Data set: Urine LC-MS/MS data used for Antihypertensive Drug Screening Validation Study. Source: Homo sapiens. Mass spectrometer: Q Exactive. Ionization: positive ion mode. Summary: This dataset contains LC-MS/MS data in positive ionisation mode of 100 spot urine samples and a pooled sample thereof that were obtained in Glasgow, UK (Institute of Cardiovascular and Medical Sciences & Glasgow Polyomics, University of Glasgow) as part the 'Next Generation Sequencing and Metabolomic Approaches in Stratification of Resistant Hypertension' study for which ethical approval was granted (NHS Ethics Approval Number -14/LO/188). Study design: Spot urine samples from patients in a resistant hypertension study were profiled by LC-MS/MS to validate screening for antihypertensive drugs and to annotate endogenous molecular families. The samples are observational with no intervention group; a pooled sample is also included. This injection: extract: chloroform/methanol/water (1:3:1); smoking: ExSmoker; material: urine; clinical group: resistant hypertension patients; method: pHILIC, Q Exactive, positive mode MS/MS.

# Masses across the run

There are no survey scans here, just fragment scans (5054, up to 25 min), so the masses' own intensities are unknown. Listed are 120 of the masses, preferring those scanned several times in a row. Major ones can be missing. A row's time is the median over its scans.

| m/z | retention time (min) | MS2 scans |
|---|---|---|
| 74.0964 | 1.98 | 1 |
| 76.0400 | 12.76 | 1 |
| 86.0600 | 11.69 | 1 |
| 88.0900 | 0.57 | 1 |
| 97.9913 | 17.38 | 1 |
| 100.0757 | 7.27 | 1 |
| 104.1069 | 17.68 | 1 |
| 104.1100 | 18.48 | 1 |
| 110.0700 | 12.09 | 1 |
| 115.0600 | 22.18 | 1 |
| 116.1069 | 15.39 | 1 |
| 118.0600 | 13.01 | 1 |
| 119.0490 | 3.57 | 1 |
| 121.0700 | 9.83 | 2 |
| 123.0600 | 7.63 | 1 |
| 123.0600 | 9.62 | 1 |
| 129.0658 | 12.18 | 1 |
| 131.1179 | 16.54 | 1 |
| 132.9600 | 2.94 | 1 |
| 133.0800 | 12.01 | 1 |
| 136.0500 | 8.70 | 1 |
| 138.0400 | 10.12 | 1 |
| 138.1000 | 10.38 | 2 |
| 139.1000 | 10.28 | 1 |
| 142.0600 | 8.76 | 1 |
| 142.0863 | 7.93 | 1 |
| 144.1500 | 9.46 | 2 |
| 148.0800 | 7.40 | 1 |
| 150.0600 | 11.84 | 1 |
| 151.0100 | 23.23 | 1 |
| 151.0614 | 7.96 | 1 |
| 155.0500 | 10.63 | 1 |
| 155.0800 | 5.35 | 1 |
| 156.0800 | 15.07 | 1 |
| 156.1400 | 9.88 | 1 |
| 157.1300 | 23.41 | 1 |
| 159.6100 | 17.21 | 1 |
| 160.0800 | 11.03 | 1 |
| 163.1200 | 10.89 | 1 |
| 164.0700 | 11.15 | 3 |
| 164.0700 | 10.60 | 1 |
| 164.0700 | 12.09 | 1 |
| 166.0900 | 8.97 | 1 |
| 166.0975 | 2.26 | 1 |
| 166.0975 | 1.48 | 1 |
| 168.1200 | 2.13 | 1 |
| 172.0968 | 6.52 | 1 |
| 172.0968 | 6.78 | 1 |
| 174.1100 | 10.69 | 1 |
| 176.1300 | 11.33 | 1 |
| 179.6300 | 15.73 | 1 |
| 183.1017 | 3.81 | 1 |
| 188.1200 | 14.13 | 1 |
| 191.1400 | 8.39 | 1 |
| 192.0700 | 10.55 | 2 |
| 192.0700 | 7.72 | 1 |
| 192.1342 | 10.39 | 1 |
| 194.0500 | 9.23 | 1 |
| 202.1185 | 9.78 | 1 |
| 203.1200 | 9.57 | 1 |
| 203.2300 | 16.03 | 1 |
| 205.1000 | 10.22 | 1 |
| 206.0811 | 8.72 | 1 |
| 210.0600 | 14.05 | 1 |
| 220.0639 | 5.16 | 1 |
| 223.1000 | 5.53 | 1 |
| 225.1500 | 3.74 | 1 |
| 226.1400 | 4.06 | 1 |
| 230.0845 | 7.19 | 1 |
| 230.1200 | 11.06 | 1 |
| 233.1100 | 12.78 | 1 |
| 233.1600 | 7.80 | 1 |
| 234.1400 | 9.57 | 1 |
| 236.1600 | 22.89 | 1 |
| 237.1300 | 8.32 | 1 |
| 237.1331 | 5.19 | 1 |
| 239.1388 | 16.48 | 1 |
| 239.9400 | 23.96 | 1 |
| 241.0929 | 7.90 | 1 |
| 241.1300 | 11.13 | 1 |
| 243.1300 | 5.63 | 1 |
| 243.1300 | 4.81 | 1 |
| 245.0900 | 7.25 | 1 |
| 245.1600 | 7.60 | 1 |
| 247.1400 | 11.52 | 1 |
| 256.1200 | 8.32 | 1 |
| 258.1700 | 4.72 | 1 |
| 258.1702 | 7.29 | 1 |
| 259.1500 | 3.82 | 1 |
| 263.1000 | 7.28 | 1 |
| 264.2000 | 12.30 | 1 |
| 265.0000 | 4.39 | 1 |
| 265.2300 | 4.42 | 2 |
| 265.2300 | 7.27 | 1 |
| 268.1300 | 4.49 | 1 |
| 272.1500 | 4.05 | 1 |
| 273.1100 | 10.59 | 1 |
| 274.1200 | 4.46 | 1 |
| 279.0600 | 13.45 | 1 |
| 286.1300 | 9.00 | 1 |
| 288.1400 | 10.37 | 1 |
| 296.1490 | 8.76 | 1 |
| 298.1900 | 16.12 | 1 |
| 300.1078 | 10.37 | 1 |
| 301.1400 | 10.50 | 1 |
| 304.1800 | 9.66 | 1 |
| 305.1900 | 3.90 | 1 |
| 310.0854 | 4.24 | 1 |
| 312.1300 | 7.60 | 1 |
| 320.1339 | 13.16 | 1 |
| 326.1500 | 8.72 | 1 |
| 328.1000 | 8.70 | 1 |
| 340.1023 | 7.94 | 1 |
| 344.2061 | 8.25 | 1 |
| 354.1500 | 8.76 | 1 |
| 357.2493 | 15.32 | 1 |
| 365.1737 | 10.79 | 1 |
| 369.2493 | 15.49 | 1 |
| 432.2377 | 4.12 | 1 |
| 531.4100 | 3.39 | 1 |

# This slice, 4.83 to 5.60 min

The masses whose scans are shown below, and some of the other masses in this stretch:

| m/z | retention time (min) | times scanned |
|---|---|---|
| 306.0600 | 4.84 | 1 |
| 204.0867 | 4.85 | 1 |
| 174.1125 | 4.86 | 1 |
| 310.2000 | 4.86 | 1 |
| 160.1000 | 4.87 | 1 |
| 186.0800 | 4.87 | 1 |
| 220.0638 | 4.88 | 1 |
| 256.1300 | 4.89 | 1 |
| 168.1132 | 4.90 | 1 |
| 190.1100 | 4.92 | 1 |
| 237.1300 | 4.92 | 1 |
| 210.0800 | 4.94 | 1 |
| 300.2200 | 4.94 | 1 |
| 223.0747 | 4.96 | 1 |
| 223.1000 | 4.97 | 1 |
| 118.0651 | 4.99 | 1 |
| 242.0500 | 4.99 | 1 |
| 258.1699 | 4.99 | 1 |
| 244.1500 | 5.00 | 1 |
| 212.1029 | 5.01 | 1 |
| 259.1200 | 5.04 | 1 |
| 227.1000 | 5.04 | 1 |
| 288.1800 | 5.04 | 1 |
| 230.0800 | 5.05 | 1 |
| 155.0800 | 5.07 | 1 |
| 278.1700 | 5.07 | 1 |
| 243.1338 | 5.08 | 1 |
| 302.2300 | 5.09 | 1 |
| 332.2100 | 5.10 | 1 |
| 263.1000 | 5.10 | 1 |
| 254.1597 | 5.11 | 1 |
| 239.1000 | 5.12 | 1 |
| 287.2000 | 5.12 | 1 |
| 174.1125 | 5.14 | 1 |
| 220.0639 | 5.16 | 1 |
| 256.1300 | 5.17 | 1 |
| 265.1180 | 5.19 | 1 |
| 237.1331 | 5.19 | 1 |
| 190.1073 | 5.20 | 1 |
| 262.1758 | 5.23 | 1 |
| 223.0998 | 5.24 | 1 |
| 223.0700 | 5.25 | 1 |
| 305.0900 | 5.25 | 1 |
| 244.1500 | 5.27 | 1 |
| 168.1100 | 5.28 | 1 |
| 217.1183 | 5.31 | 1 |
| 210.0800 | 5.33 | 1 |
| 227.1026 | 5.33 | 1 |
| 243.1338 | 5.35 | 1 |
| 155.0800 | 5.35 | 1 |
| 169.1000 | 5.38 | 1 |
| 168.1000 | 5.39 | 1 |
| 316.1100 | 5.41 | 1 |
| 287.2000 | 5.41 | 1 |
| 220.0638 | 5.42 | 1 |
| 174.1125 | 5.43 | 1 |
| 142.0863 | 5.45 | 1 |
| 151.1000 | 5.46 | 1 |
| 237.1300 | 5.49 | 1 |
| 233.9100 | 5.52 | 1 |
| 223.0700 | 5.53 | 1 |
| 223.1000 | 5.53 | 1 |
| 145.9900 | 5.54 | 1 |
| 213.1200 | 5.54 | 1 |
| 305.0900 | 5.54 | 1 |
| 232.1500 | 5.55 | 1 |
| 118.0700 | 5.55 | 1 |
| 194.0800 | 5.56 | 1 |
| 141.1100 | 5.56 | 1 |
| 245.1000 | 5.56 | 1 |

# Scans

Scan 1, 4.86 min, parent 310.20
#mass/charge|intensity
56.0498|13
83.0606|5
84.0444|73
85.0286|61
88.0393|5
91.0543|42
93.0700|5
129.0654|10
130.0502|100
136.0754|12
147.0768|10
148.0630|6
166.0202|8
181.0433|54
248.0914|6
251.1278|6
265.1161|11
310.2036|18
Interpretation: acylcarnitine; CAR 10:3; C17H27NO4; [M+H]+.
Peak assignments: 56.0498 = C3H6N+; 84.0444 = C4H6NO+; 85.0286 = C4H5O2+; 88.0393 = C3H6NO2+; 91.0543 = C7H7+; 93.0700 = C7H9+; 130.0502 = C5H8NO3+; 136.0754 = C8H10NO+; 251.1278 = C14H19O4+; 310.2036 = C17H28NO4+ (precursor)

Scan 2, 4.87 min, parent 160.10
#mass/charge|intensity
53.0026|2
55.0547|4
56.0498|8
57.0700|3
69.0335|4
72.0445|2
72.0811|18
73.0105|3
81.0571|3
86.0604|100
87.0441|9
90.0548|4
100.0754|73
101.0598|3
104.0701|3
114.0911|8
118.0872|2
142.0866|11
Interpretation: No formula scored well. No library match.

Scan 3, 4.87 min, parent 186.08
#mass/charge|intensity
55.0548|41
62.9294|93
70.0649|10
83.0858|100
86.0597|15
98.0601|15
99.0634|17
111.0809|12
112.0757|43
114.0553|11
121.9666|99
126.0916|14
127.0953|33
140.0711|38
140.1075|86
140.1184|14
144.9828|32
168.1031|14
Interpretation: By mass alone: 111.0809 C7H11O+, 83.0858 C6H11+, 70.0649 C4H8N+. No formula scored well. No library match.

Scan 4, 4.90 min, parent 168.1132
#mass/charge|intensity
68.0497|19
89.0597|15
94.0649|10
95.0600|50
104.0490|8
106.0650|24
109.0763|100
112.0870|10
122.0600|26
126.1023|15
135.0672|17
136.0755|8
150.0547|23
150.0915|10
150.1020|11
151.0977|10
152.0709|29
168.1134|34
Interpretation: By mass alone: 136.0755 C8H10NO+, 126.1023 C6H12N3+, 122.0600 C7H8NO+, 112.0870 C5H10N3+, 109.0763 C6H9N2+, 106.0650 C7H8N+, 95.0600 C5H7N2+, 94.0649 C6H8N+, 89.0597 C4H9O2+, 68.0497 C4H6N+. Often a marker: 89.0597 (polyethylene glycol unit); isomers are possible. No formula scored well. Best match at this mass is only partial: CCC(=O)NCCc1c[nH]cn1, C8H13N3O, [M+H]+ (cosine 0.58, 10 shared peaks).

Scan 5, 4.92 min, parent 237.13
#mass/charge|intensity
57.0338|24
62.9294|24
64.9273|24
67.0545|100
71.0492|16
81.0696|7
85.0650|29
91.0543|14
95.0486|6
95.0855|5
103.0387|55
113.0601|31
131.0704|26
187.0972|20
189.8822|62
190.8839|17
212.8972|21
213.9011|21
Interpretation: By mass alone: 95.0855 C7H11+, 91.0543 C7H7+, 85.0650 C5H9O+, 81.0696 C6H9+, 71.0492 C4H7O+, 67.0545 C5H7+, 57.0338 C3H5O+. No formula scored well. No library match.

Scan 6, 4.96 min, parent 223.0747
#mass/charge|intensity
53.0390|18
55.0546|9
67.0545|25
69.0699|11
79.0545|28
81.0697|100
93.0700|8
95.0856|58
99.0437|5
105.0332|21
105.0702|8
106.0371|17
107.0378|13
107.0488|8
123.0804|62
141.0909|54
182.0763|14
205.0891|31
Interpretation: By mass alone: 141.0909 C8H13O2+, 105.0702 C8H9+, 105.0332 C7H5O+, 95.0856 C7H11+, 93.0700 C7H9+, 81.0697 C6H9+, 79.0545 C6H7+, 69.0699 C5H9+, 67.0545 C5H7+, 55.0546 C4H7+, 53.0390 C4H5+. Often a marker: 105.0332 (benzoyl); isomers are possible. No formula scored well. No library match.

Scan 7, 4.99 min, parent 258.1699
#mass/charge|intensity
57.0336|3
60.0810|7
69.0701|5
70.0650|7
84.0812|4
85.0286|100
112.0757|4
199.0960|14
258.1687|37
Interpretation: [M+H]+ of CAR 6:1, C13H23NO4 (rule-based lipid annotation). Double-bond position and branching are not determined.
Peak assignments: 60.0810 = C3H10N+; 69.0701 = C5H9+; 70.0650 = C4H8N+; 84.0812 = C5H10N+; 85.0286 = C4H5O2+; 112.0757 = C6H10NO+; 199.0960 = C10H15O4+; 258.1687 = C13H24NO4+ (precursor)

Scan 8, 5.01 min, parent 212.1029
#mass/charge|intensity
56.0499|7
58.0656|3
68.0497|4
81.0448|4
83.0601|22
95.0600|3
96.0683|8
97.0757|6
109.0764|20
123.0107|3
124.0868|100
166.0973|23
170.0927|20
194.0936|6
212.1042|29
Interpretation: Level 3: C9H13N3O3 | [M+H]+ | N-Acetyl-3-methylhistidine or isomer | CC(=O)NC(Cc1cncn1C)C(=O)O. Class: Organic acids and derivatives > Carboxylic acids and derivatives.
Peak assignments: 83.0601 = C4H7N2+; 95.0600 = C5H7N2+; 97.0757 = C5H9N2+; 109.0764 = C6H9N2+; 124.0868 = C6H10N3+; 166.0973 = C8H12N3O+; 170.0927 = C7H12N3O2+; 212.1042 = C9H14N3O3+ (precursor)

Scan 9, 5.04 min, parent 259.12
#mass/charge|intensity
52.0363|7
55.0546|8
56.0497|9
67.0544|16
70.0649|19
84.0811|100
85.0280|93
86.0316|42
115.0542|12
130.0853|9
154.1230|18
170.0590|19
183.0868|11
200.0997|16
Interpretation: By mass alone: 154.1230 C9H16NO+, 115.0542 C9H7+, 85.0280 C4H5O2+, 84.0811 C5H10N+, 70.0649 C4H8N+, 67.0544 C5H7+, 56.0497 C3H6N+, 55.0546 C4H7+. Often a marker: 84.0811 (lysine or pipecolate immonium), 70.0649 (proline immonium); isomers are possible. No formula scored well. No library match.

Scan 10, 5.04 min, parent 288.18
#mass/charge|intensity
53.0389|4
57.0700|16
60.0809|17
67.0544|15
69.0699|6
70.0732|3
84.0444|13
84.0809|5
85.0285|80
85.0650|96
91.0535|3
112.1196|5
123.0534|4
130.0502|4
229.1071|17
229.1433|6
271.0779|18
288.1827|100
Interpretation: [M+H]+ of CAR 7:1;O, C14H25NO5 (rule-based lipid annotation). Only the carbons, unsaturation and extra oxygens of the chain are known.
Peak assignments: 57.0700 = C4H9+; 60.0809 = C3H10N+; 67.0544 = C5H7+; 69.0699 = C5H9+; 84.0444 = C4H6NO+; 84.0809 = C5H10N+; 85.0285 = C4H5O2+; 85.0650 = C5H9O+; 130.0502 = C5H8NO3+; 229.1071 = C11H17O5+; 229.1433 = C12H21O4+; 288.1827 = C14H26NO5+ (precursor)

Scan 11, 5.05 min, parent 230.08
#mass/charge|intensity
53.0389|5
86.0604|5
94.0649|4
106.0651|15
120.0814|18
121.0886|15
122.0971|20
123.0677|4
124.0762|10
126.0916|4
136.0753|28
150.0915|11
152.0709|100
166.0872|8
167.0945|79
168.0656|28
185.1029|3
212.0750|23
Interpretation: By mass alone: 168.0656 C8H10NO3+, 152.0709 C8H10NO2+, 150.0915 C9H12NO+, 136.0753 C8H10NO+, 124.0762 C7H10NO+, 106.0651 C7H8N+. Often a marker: 136.0753 (tyrosine immonium); isomers are possible. No formula scored well. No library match.

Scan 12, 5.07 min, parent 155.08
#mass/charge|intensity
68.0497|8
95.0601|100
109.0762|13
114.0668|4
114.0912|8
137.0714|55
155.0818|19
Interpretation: By mass alone: 137.0714 C7H9N2O+, 109.0762 C6H9N2+, 95.0601 C5H7N2+, 68.0497 C4H6N+. No formula scored well. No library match.

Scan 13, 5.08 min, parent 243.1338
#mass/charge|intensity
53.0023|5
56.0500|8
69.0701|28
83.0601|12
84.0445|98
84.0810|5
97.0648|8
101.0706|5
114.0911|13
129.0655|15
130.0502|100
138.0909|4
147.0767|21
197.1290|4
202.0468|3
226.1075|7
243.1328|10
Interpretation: Level 2: C11H18N2O4 | [M+H]+ | CCCC=CC(=O)NC(CCC(N)=O)C(=O)O.
Peak assignments: 69.0701 = C5H9+ (*C=CCCC); 83.0601 = C4H7N2+; 84.0445 = C4H6NO+; 97.0648 = C6H9O+ (*C(=O)C=CCCC); 101.0706 = C4H9N2O+; 114.0911 = C6H12NO+ (*NC(=O)C=CCCC); 129.0655 = C5H9N2O2+; 130.0502 = C5H8NO3+ (*C(CCC(N)=O)C(=O)O); 147.0767 = C5H11N2O3+ (*NC(CCC(N)=O)C(=O)O); 197.1290 = C10H17N2O2+; 226.1075 = C11H16NO4+; 243.1328 = C11H19N2O4+ (precursor)

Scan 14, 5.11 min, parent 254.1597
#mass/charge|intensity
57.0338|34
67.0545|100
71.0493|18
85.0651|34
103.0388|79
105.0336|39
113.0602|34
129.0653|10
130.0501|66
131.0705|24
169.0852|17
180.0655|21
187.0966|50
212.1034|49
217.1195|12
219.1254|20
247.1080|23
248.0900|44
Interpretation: No formula scored well. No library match.

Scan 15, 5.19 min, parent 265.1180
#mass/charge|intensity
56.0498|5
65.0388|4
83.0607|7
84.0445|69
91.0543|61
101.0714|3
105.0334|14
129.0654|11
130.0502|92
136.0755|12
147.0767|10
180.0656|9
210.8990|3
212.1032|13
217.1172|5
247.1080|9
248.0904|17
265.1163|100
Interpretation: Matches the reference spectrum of Phenylacetylglutamine. Formula C13H16N2O4, ion [M+H]+, structure NC(=O)CCC(NC(=O)Cc1ccccc1)C(=O)O. Regioisomers cannot be ruled out by MS2. (Carboxylic acids and derivatives).
Peak assignments: 56.0498 = C3H6N+; 83.0607 = C4H7N2+; 84.0445 = C4H6NO+; 91.0543 = C7H7+ benzyl/tropylium; 101.0714 = C4H9N2O+; 129.0654 = C5H9N2O2+; 130.0502 = C5H8NO3+ (*C(CCC(N)=O)C(=O)O); 136.0755 = C8H10NO+ (*NC(=O)Cc1ccccc1); 147.0767 = C5H11N2O3+ (*NC(CCC(N)=O)C(=O)O); 247.1080 = C13H15N2O3+; 265.1163 = C13H17N2O4+ (precursor)

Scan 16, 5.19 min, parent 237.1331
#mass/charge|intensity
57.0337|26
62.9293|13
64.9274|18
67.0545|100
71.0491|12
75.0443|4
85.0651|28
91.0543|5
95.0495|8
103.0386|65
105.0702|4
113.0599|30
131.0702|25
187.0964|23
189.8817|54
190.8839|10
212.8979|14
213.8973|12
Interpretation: By mass alone: 131.0702 C6H11O3+, 103.0386 C4H7O3+, 85.0651 C5H9O+, 71.0491 C4H7O+, 57.0337 C3H5O+. No formula scored well. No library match.

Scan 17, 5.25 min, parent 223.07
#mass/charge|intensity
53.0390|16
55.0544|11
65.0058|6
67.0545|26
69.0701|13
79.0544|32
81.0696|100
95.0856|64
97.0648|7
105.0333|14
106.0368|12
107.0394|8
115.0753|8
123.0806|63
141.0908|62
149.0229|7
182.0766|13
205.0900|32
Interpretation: By mass alone: 149.0229 C8H5O3+, 123.0806 C8H11O+, 115.0753 C6H11O2+, 97.0648 C6H9O+, 81.0696 C6H9+, 79.0544 C6H7+, 69.0701 C5H9+, 67.0545 C5H7+, 55.0544 C4H7+, 53.0390 C4H5+. No formula scored well. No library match.

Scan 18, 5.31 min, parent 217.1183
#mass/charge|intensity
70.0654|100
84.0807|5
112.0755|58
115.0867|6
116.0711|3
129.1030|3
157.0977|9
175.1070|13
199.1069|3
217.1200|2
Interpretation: C9H16N2O4, seen as [M+H]+. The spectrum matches 2,5-Bis(acetylamino)pentanoic acid, CC(=O)NCCCC(NC(C)=O)C(=O)O (MSI level 2). Belongs to Organic acids and derivatives / Carboxylic acids and derivatives.
Peak assignments: 70.0654 = C4H8N+; 84.0807 = C5H10N+; 112.0755 = C6H10NO+; 115.0867 = C5H11N2O+; 116.0711 = C5H10NO2+; 129.1030 = C6H13N2O+; 157.0977 = C7H13N2O2+; 175.1070 = C7H15N2O3+; 199.1069 = C9H15N2O3+; 217.1200 = C9H17N2O4+ (precursor)

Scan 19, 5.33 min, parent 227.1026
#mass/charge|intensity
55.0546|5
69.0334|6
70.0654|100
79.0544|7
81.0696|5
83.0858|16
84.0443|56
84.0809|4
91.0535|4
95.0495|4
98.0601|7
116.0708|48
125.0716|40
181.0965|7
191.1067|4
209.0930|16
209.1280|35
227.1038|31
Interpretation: C10H14N2O4, [M+H]+: PyroGlu-Pro or an isomer (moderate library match). O=C1CCC(C(=O)N2CCCC2C(=O)O)N1. Compound class: Carboxylic acids and derivatives.
Peak assignments: 70.0654 = C4H8N+; 84.0443 = C4H6NO+; 84.0809 = C5H10N+; 98.0601 = C5H8NO+; 116.0708 = C5H10NO2+; 125.0716 = C6H9N2O+; 181.0965 = C9H13N2O2+; 209.0930 = C10H13N2O3+; 227.1038 = C10H15N2O4+ (precursor)

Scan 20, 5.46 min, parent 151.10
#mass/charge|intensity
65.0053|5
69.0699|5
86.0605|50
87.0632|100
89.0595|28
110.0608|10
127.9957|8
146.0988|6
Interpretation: By mass alone: 86.0605 C4H8NO+. No formula scored well. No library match.

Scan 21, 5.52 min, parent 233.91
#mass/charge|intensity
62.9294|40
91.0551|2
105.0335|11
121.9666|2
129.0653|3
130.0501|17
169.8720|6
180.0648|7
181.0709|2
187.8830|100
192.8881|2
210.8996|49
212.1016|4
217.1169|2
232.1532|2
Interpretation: Likely inorganic or metal-containing ion. Estimated probability 0.80.

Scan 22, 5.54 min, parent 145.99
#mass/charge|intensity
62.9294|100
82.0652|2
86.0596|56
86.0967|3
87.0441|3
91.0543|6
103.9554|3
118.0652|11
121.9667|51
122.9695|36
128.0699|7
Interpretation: Likely inorganic or metal-containing ion. Estimated probability 0.80.

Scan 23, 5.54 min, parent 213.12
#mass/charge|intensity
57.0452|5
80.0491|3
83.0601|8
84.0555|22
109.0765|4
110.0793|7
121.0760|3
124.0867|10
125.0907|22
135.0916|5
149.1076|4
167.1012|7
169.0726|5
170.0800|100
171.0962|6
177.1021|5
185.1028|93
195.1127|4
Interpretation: By mass alone: 57.0452 C2H5N2+. No formula scored well. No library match.

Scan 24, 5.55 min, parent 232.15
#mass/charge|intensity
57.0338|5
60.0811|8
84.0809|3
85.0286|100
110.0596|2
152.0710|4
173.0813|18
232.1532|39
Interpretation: By mass alone: 60.0811 C3H10N+. No formula scored well. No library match.

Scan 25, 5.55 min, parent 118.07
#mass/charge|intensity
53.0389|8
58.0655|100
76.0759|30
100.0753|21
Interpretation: By mass alone: 58.0655 C3H8N+. No formula scored well. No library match.

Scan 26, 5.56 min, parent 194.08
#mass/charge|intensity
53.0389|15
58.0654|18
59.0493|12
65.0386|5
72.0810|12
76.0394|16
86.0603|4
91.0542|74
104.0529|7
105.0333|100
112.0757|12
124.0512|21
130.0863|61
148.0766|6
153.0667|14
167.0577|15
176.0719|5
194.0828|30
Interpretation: By mass alone: 130.0863 C6H12NO2+, 112.0757 C6H10NO+, 91.0542 C7H7+, 76.0394 C2H6NO2+, 72.0810 C4H10N+, 59.0493 C3H7O+, 58.0654 C3H8N+, 53.0389 C4H5+. Often a marker: 91.0542 (benzyl or tropylium); isomers are possible. No formula scored well. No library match.

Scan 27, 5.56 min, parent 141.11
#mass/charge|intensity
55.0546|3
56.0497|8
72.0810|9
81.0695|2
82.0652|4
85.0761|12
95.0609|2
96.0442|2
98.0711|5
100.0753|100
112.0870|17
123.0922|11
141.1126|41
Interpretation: By mass alone: 72.0810 C4H10N+. No formula scored well. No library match.

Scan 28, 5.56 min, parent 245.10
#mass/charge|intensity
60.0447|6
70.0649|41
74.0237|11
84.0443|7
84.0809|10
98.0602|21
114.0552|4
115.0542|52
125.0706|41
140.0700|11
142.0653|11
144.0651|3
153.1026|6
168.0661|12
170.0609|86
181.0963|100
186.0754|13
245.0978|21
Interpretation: By mass alone: 153.1026 C8H13N2O+, 125.0706 C6H9N2O+, 115.0542 C9H7+, 98.0602 C5H8NO+, 84.0809 C5H10N+, 84.0443 C4H6NO+, 74.0237 C2H4NO2+, 70.0649 C4H8N+, 60.0447 C2H6NO+. Often a marker: 70.0649 (proline immonium); isomers are possible. No formula scored well. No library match.

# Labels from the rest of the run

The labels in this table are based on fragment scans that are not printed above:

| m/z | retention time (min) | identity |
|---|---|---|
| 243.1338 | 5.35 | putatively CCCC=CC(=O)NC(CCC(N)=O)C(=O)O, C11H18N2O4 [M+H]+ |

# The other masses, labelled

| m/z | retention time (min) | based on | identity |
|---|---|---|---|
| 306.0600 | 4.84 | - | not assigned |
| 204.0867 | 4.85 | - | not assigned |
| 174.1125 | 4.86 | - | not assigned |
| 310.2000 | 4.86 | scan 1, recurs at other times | CAR 10:3, C17H27NO4 [M+H]+ (perhaps background, or a peak's tail) |
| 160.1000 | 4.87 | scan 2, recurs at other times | not assigned (perhaps background, or a peak's tail) |
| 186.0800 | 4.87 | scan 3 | not assigned |
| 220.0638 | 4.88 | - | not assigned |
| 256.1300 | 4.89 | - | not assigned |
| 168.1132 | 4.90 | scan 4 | not assigned |
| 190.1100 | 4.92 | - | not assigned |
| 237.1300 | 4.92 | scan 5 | not assigned |
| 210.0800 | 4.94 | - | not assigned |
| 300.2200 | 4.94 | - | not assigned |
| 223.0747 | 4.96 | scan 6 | not assigned |
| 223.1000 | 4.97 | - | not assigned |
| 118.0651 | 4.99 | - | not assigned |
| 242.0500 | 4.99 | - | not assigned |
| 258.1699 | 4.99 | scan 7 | CAR 6:1, C13H23NO4 [M+H]+ |
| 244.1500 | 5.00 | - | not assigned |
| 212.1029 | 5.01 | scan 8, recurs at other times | tentatively N-Acetyl-3-methylhistidine or an isomer, C9H13N3O3 [M+H]+ (perhaps background, or a peak's tail) |
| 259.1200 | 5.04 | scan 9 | not assigned |
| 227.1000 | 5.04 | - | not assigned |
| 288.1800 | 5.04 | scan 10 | CAR 7:1;O, C14H25NO5 [M+H]+ |
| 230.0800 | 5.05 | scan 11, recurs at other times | not assigned (perhaps background, or a peak's tail) |
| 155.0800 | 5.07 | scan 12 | not assigned |
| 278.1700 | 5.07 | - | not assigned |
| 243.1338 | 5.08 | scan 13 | putatively CCCC=CC(=O)NC(CCC(N)=O)C(=O)O, C11H18N2O4 [M+H]+ |
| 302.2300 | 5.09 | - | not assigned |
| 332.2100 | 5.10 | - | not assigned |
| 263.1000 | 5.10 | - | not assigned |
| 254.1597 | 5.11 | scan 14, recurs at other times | not assigned (perhaps background, or a peak's tail) |
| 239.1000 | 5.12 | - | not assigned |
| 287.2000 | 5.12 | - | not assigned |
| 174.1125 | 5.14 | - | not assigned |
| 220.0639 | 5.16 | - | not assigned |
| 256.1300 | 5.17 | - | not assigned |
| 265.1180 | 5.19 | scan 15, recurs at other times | putatively Phenylacetylglutamine, C13H16N2O4 [M+H]+ (perhaps background, or a peak's tail) |
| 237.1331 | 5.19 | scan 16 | not assigned |
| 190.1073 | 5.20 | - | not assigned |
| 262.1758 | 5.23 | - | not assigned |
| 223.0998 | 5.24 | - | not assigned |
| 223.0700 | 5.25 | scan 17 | not assigned |
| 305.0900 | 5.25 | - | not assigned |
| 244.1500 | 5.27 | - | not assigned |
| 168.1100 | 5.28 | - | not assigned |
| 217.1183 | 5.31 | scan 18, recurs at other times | putatively 2,5-Bis(acetylamino)pentanoic acid, C9H16N2O4 [M+H]+ (perhaps background, or a peak's tail) |
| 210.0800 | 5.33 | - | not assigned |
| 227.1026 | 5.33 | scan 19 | tentatively PyroGlu-Pro or an isomer, C10H14N2O4 [M+H]+ |
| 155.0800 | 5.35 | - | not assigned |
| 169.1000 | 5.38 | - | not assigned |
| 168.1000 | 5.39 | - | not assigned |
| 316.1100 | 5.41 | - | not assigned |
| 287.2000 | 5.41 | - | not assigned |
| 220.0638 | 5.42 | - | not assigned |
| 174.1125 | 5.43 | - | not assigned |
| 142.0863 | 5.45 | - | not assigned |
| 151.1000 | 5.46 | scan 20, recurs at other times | not assigned (perhaps background, or a peak's tail) |
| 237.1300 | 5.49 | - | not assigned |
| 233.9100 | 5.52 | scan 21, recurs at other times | probably an inorganic or metal-containing ion (perhaps background, or a peak's tail) |
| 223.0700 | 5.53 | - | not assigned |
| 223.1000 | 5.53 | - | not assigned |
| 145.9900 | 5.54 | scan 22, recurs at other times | probably an inorganic or metal-containing ion (perhaps background, or a peak's tail) |
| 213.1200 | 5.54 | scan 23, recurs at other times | not assigned (perhaps background, or a peak's tail) |
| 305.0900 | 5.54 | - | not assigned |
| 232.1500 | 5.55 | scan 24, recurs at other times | not assigned (perhaps background, or a peak's tail) |
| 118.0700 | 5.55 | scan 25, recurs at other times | not assigned (perhaps background, or a peak's tail) |
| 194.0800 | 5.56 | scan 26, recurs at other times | not assigned (perhaps background, or a peak's tail) |
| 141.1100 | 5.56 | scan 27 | not assigned |
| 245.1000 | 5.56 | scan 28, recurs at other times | not assigned (perhaps background, or a peak's tail) |